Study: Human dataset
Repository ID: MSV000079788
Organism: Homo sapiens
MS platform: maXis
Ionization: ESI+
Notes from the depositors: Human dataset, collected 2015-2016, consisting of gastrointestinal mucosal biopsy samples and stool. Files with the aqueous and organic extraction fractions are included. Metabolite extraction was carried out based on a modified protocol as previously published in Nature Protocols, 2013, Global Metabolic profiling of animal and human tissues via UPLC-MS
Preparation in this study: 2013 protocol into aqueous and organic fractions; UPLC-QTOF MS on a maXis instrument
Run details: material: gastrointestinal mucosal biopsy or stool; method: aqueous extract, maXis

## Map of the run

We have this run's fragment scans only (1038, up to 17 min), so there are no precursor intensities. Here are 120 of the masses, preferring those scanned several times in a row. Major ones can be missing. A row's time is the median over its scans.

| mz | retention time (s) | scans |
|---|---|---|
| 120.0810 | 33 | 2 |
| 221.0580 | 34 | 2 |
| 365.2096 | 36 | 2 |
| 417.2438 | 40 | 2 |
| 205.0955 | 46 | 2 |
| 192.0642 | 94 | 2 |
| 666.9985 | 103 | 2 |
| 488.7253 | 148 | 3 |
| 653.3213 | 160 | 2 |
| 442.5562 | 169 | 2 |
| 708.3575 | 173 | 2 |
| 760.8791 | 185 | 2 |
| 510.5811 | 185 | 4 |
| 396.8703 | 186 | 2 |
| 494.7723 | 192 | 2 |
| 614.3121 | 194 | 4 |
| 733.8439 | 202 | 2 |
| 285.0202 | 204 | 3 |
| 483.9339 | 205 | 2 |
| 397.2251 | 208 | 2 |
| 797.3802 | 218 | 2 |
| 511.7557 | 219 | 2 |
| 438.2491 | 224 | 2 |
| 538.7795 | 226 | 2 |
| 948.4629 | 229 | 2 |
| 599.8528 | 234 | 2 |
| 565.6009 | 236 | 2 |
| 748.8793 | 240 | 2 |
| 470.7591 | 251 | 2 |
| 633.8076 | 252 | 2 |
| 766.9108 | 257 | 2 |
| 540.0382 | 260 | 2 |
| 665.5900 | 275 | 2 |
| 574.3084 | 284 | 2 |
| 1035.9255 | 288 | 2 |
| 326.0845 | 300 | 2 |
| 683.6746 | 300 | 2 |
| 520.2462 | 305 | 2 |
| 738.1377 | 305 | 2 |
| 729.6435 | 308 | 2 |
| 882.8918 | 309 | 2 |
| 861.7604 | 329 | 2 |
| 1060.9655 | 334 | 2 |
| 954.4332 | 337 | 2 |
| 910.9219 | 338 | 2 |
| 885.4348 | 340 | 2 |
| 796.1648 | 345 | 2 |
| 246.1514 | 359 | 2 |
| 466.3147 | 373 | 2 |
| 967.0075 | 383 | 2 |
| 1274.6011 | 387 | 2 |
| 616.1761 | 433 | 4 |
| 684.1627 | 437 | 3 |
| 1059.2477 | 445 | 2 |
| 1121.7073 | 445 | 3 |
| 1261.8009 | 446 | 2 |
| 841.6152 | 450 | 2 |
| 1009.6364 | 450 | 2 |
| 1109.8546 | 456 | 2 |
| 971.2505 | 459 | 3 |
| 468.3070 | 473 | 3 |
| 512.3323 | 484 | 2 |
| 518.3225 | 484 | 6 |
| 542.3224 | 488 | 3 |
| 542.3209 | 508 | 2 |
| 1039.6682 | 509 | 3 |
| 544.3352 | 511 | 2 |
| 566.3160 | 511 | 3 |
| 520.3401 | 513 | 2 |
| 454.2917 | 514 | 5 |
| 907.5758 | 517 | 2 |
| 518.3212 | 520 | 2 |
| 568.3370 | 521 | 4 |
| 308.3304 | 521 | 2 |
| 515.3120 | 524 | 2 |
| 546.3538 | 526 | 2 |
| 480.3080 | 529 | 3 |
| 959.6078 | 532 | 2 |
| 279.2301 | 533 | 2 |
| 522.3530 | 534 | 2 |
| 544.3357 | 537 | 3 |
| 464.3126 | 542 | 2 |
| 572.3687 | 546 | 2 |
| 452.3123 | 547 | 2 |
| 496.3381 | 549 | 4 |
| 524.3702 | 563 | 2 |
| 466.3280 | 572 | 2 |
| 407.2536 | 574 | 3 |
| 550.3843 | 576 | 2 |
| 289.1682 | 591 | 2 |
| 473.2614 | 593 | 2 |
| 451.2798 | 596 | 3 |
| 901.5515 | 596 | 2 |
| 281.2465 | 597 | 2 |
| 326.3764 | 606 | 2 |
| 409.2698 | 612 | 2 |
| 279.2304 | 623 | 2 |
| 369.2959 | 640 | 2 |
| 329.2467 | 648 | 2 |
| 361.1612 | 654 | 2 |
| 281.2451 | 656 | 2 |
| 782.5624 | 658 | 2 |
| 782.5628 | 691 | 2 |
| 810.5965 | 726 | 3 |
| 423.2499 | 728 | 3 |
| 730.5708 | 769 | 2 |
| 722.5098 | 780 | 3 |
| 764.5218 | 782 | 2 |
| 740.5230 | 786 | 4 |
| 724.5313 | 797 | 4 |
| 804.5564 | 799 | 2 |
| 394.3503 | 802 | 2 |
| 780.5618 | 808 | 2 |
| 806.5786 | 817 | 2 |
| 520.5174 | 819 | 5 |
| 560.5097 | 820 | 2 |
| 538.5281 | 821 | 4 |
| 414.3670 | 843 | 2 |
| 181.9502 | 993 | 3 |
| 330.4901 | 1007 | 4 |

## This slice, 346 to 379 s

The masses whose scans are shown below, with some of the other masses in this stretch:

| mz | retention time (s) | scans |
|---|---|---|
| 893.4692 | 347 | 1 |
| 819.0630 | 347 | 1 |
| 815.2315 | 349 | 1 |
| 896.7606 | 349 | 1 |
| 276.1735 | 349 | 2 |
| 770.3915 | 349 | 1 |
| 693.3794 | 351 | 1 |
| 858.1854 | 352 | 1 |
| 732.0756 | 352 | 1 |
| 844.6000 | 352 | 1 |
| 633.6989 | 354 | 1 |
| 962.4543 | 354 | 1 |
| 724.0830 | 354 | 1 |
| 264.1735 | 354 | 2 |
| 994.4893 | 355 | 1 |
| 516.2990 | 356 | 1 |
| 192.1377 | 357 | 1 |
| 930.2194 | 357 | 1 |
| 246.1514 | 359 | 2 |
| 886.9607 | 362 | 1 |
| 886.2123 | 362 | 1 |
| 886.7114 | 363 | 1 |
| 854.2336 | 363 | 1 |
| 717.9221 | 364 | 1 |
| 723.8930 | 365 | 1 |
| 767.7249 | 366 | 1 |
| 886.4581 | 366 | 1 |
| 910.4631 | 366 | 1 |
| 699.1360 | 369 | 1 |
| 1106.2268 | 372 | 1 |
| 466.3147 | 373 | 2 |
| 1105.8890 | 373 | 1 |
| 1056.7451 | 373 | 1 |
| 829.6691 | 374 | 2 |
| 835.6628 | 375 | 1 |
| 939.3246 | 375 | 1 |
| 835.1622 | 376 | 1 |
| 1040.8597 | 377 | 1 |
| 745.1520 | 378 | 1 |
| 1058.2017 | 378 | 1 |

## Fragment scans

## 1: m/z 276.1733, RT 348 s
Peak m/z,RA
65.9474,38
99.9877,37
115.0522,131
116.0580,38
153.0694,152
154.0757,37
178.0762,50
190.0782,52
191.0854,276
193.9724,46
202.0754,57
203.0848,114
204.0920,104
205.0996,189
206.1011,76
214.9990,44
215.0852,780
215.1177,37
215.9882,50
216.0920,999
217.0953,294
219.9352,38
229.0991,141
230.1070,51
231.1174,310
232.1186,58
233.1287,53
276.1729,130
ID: Composition C20H22N+; not identified further. Class: Dibenzocycloheptenes.
Peak formulas, by exact mass: 276.1729: C20H22N+ precursor; 216.0920: C17H12+•; 205.0996: C16H13+; 204.0920: C16H12+•; 203.0848: C16H11+; 191.0854: C15H11+; 153.0694: C12H9+

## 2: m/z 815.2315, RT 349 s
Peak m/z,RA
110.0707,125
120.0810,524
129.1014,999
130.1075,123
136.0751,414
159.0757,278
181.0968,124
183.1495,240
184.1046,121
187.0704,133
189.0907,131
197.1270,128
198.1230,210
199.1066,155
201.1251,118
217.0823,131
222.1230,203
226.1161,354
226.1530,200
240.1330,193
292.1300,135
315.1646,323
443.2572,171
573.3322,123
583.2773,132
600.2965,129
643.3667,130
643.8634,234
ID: Small ions: 159.0757 C6H11N2O3+.

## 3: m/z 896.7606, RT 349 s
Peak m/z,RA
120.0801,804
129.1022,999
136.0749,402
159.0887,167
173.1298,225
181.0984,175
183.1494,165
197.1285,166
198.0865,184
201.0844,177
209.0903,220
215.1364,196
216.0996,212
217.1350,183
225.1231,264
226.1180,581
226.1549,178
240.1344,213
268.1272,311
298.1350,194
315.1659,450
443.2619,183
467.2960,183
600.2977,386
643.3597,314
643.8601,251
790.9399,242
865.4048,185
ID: Not annotated.

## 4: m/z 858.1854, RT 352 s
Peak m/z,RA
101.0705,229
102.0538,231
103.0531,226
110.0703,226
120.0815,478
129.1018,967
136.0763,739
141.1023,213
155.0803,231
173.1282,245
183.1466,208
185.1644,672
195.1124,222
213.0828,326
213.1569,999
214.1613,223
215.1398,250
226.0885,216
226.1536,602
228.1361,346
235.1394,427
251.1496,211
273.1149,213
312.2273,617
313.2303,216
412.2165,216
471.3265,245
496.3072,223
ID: Small ions: 141.1023 C7H13N2O+, 110.0703 C5H8N3+, 103.0531 C8H7+, 102.0538 C4H8NO2+, 101.0705 C4H9N2O+. Often a marker: 110.0703 (histidine immonium); isomers are possible.

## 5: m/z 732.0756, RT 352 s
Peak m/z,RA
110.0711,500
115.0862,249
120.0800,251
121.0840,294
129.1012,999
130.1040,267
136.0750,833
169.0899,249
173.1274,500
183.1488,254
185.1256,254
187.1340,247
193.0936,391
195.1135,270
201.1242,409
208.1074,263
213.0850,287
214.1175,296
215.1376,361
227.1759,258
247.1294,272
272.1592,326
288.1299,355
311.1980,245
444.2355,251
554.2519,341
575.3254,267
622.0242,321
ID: Small ions: 115.0862 C5H11N2O+.

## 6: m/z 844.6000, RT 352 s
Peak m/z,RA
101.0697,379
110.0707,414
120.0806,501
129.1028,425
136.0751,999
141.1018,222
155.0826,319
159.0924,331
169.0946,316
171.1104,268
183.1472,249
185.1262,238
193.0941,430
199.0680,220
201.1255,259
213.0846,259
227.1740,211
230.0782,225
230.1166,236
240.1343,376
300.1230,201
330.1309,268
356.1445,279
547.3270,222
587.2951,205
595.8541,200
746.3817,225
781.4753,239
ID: Small ions: 101.0697 C4H9N2O+.

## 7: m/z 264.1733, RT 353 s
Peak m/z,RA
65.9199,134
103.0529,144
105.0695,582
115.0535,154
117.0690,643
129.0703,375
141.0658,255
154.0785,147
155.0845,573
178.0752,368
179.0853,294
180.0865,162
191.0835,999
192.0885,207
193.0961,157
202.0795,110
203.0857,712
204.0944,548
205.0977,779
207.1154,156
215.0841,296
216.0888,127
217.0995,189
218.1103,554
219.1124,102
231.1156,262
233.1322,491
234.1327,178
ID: Mass differences fit CH5N to 233.1322. Small ions: 155.0845 C12H11+, 129.0703 C10H9+, 117.0690 C9H9+, 115.0535 C9H7+, 105.0695 C8H9+.

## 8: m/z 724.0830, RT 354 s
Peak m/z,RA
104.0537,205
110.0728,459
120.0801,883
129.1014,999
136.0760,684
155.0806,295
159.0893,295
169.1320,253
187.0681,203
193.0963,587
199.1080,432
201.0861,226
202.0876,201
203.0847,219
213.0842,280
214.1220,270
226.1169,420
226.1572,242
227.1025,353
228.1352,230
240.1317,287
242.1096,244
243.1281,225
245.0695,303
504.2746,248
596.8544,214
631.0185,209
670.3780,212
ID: Small ions: 136.0760 C8H10NO+. Often a marker: 136.0760 (tyrosine immonium); isomers are possible.

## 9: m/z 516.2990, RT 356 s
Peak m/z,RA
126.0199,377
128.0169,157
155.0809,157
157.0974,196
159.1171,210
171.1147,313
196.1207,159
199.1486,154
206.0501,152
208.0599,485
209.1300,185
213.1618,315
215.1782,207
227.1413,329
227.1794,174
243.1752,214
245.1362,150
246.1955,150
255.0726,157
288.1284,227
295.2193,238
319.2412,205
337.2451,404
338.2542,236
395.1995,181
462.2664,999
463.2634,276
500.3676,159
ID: [M+H]+ of C26H45NO7S: Taurocholic acid, CC(CCC(=O)NCCS(=O)(=O)O)C1CCC2C3C(O)CC4CC(O)CCC4(C)C3CC(O)C12C, or an isomer much like it. Class: Steroids and steroid derivatives.
Peak formulas, by exact mass: 462.2664: C26H40NO4S+; 338.2542: C16H36NO6+; 319.2412: C24H31+; 255.0726: C11H13NO6+•; 246.1955: C17H26O+•; 243.1752: C14H27OS+; 227.1794: C17H23+; 227.1413: C16H19O+; 215.1782: C16H23+; 213.1618: C16H21+; 208.0599: C10H10NO4+; 159.1171: C12H15+; 128.0169: C5H6NOS+
Structure candidates for C26H45NO7S [M+H]+, most likely first: Taurocholic acid, CC(CCC(=O)NCCS(=O)(=O)O)C1CCC2C3C(O)CC4CC(O)CCC4(C)C3CC(O)C12C 30%; CC(CCC(=O)NCCS(=O)(=O)O)C1CCC2C3(O)CCC4CC(O)CCC4(C)C3CC(O)C12C 14%; CC1CC(O)CC2CC(O)C3C(CC(O)C4(C)C(C(C)CCC(=O)NCCS(=O)(=O)O)CCC34)C12 3%; not listed 53%

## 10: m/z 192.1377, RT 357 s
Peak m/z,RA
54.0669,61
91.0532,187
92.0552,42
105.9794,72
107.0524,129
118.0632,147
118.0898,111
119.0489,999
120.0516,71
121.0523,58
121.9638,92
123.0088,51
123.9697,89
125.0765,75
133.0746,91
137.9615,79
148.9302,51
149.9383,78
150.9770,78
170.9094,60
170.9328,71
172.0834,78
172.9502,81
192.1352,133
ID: Composition C12H18NO+; not identified further. Class: Benzene and substituted derivatives.
Peak formulas, by exact mass: 192.1352: C12H18NO+ precursor; 119.0489: C8H7O+; 91.0532: C7H7+

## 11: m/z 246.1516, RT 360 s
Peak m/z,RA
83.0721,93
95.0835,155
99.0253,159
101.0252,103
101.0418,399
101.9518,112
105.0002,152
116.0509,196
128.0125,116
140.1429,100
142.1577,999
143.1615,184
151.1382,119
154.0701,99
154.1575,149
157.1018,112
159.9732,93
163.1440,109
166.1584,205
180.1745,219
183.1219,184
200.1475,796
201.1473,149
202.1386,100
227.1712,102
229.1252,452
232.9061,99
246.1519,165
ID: Likely formula C12H23NO2S ([M+H]+, ion C12H24NO2S+).
Peak formulas, by exact mass: 246.1519: C12H24NO2S+ precursor; 229.1252: C12H21O2S+; 180.1745: C12H22N+; 166.1584: C11H20N+; 154.1575: C10H20N+; 142.1577: C9H20N+; 140.1429: C9H18N+; 105.0002: C3H5O2S+; 101.0418: C5H9S+; 99.0253: C5H7S+

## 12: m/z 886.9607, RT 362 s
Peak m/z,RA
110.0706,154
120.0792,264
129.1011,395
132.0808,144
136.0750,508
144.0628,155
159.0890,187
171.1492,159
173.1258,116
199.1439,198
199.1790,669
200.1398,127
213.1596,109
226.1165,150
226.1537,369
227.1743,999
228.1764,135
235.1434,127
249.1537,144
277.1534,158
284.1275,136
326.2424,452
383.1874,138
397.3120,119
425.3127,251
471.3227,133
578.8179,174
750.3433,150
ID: Small ions: 171.1492 C9H19N2O+, 132.0808 C9H10N+.

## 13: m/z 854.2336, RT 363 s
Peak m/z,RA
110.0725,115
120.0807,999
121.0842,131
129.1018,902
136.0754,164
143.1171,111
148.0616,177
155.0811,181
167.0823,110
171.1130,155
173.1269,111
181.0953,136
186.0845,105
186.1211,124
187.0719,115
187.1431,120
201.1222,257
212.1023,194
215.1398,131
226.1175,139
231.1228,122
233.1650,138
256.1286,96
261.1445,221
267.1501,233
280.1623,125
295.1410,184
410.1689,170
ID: Small ions: 136.0754 C8H10NO+. Often a marker: 136.0754 (tyrosine immonium); isomers are possible.

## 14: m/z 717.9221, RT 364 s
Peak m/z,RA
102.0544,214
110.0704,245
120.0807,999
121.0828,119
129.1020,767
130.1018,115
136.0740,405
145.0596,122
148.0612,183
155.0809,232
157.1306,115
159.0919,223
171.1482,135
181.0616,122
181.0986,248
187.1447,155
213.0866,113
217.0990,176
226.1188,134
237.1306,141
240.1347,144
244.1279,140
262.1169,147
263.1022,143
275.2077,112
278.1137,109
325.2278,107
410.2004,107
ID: Small ions: 145.0596 C5H9N2O3+, 110.0704 C5H8N3+, 102.0544 C4H8NO2+. Often a marker: 110.0704 (histidine immonium); isomers are possible.

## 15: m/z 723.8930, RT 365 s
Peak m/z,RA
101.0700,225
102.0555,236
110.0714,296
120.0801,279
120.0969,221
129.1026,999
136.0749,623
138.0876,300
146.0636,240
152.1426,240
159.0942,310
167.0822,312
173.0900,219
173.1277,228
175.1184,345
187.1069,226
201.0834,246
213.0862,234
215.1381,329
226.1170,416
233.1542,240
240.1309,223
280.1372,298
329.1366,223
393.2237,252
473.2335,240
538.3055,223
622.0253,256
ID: Small ions: 152.1426 C10H18N+, 102.0555 C4H8NO2+, 101.0700 C4H9N2O+.

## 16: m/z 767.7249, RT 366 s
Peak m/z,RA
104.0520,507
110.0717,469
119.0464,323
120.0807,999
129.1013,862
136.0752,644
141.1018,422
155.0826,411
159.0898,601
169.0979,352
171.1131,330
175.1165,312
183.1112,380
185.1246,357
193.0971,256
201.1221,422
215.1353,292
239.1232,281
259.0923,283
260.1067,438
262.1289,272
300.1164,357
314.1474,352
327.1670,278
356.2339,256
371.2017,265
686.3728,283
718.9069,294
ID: Unassigned.

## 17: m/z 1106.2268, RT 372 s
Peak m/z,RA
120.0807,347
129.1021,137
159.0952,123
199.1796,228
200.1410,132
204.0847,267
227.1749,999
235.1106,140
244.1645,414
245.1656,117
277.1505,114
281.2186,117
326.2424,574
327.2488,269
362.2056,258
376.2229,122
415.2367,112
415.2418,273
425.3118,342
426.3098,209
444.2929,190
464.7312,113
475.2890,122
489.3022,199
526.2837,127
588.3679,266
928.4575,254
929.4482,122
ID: Not annotated.

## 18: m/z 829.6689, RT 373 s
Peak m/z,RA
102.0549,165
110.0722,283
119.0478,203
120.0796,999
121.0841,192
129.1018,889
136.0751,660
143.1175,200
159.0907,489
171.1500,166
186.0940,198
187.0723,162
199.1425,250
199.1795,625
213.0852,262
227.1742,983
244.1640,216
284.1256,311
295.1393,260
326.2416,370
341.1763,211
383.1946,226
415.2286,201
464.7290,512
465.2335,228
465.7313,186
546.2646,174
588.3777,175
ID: Small ions: 159.0907 C10H11N2+, 102.0549 C4H8NO2+. Often a marker: 159.0907 (tryptophan immonium); isomers are possible.

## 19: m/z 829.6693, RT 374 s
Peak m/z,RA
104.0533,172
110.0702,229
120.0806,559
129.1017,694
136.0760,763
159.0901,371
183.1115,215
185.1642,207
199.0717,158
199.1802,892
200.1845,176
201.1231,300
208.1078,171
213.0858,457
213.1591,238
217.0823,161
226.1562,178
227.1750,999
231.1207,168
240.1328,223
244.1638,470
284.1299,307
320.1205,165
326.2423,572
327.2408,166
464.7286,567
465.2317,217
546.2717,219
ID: Small ions: 136.0760 C8H10NO+, 110.0702 C5H8N3+. Often a marker: 136.0760 (tyrosine immonium), 110.0702 (histidine immonium); isomers are possible.

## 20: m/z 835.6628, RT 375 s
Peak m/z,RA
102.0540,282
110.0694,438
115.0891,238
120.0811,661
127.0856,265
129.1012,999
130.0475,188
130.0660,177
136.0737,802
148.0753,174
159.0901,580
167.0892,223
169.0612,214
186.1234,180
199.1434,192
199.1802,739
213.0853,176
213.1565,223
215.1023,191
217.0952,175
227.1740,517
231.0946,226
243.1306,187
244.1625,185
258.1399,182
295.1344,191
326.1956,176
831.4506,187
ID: Small ions: 102.0540 C4H8NO2+.

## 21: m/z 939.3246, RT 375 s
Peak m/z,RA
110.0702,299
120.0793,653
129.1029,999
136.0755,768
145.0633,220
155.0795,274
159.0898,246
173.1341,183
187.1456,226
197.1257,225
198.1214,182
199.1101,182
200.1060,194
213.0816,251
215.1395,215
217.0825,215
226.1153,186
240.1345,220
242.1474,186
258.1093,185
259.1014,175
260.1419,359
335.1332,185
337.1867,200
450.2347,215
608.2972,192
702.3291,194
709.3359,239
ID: Small ions: 136.0755 C8H10NO+, 110.0702 C5H8N3+. Often a marker: 136.0755 (tyrosine immonium), 110.0702 (histidine immonium); isomers are possible.

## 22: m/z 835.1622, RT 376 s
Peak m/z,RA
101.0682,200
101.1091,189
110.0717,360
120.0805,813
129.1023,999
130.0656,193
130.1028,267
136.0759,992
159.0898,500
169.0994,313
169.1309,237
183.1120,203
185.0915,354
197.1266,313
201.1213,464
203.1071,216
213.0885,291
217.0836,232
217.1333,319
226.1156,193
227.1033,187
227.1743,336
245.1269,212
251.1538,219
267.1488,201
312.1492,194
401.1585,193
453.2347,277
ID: Small ions: 136.0759 C8H10NO+. Often a marker: 136.0759 (tyrosine immonium); isomers are possible.

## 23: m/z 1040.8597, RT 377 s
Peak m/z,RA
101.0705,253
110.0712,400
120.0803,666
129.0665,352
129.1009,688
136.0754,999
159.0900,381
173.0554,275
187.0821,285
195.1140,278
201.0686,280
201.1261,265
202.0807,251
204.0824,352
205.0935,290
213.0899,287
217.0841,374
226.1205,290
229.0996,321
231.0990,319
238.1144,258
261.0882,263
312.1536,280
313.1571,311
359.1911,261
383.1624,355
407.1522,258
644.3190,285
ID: Tentative composition C68H114NO6+.

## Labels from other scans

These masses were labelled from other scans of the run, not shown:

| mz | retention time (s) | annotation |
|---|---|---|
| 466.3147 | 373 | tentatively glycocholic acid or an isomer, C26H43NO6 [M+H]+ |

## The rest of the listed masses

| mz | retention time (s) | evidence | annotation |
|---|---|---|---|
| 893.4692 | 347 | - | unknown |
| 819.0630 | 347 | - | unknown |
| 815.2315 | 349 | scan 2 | unknown |
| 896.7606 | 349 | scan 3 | unknown |
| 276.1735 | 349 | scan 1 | C20H22N+ |
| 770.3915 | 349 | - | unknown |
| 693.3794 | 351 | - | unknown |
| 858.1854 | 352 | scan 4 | unknown |
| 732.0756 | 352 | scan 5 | unknown |
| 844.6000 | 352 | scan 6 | unknown |
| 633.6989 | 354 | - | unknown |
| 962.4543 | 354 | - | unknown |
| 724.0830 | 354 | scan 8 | unknown |
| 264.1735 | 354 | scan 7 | unknown |
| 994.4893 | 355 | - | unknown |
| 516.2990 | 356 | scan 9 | Taurocholic acid or an isomer, C26H45NO7S [M+H]+ |
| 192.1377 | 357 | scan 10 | C12H18NO+ |
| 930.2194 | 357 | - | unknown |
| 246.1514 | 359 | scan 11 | probably C12H23NO2S [M+H]+ |
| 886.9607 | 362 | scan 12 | unknown |
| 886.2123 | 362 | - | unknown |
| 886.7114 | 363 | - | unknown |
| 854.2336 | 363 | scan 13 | unknown |
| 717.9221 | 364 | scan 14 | unknown |
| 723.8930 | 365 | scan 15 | unknown |
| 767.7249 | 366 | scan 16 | unknown |
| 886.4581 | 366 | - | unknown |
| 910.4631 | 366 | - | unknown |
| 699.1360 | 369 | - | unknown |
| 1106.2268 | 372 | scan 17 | unknown |
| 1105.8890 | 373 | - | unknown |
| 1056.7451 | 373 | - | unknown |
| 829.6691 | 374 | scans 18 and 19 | unknown |
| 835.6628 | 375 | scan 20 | unknown |
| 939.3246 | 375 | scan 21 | unknown |
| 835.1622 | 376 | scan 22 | unknown |
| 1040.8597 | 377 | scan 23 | tentatively C68H114NO6+ |
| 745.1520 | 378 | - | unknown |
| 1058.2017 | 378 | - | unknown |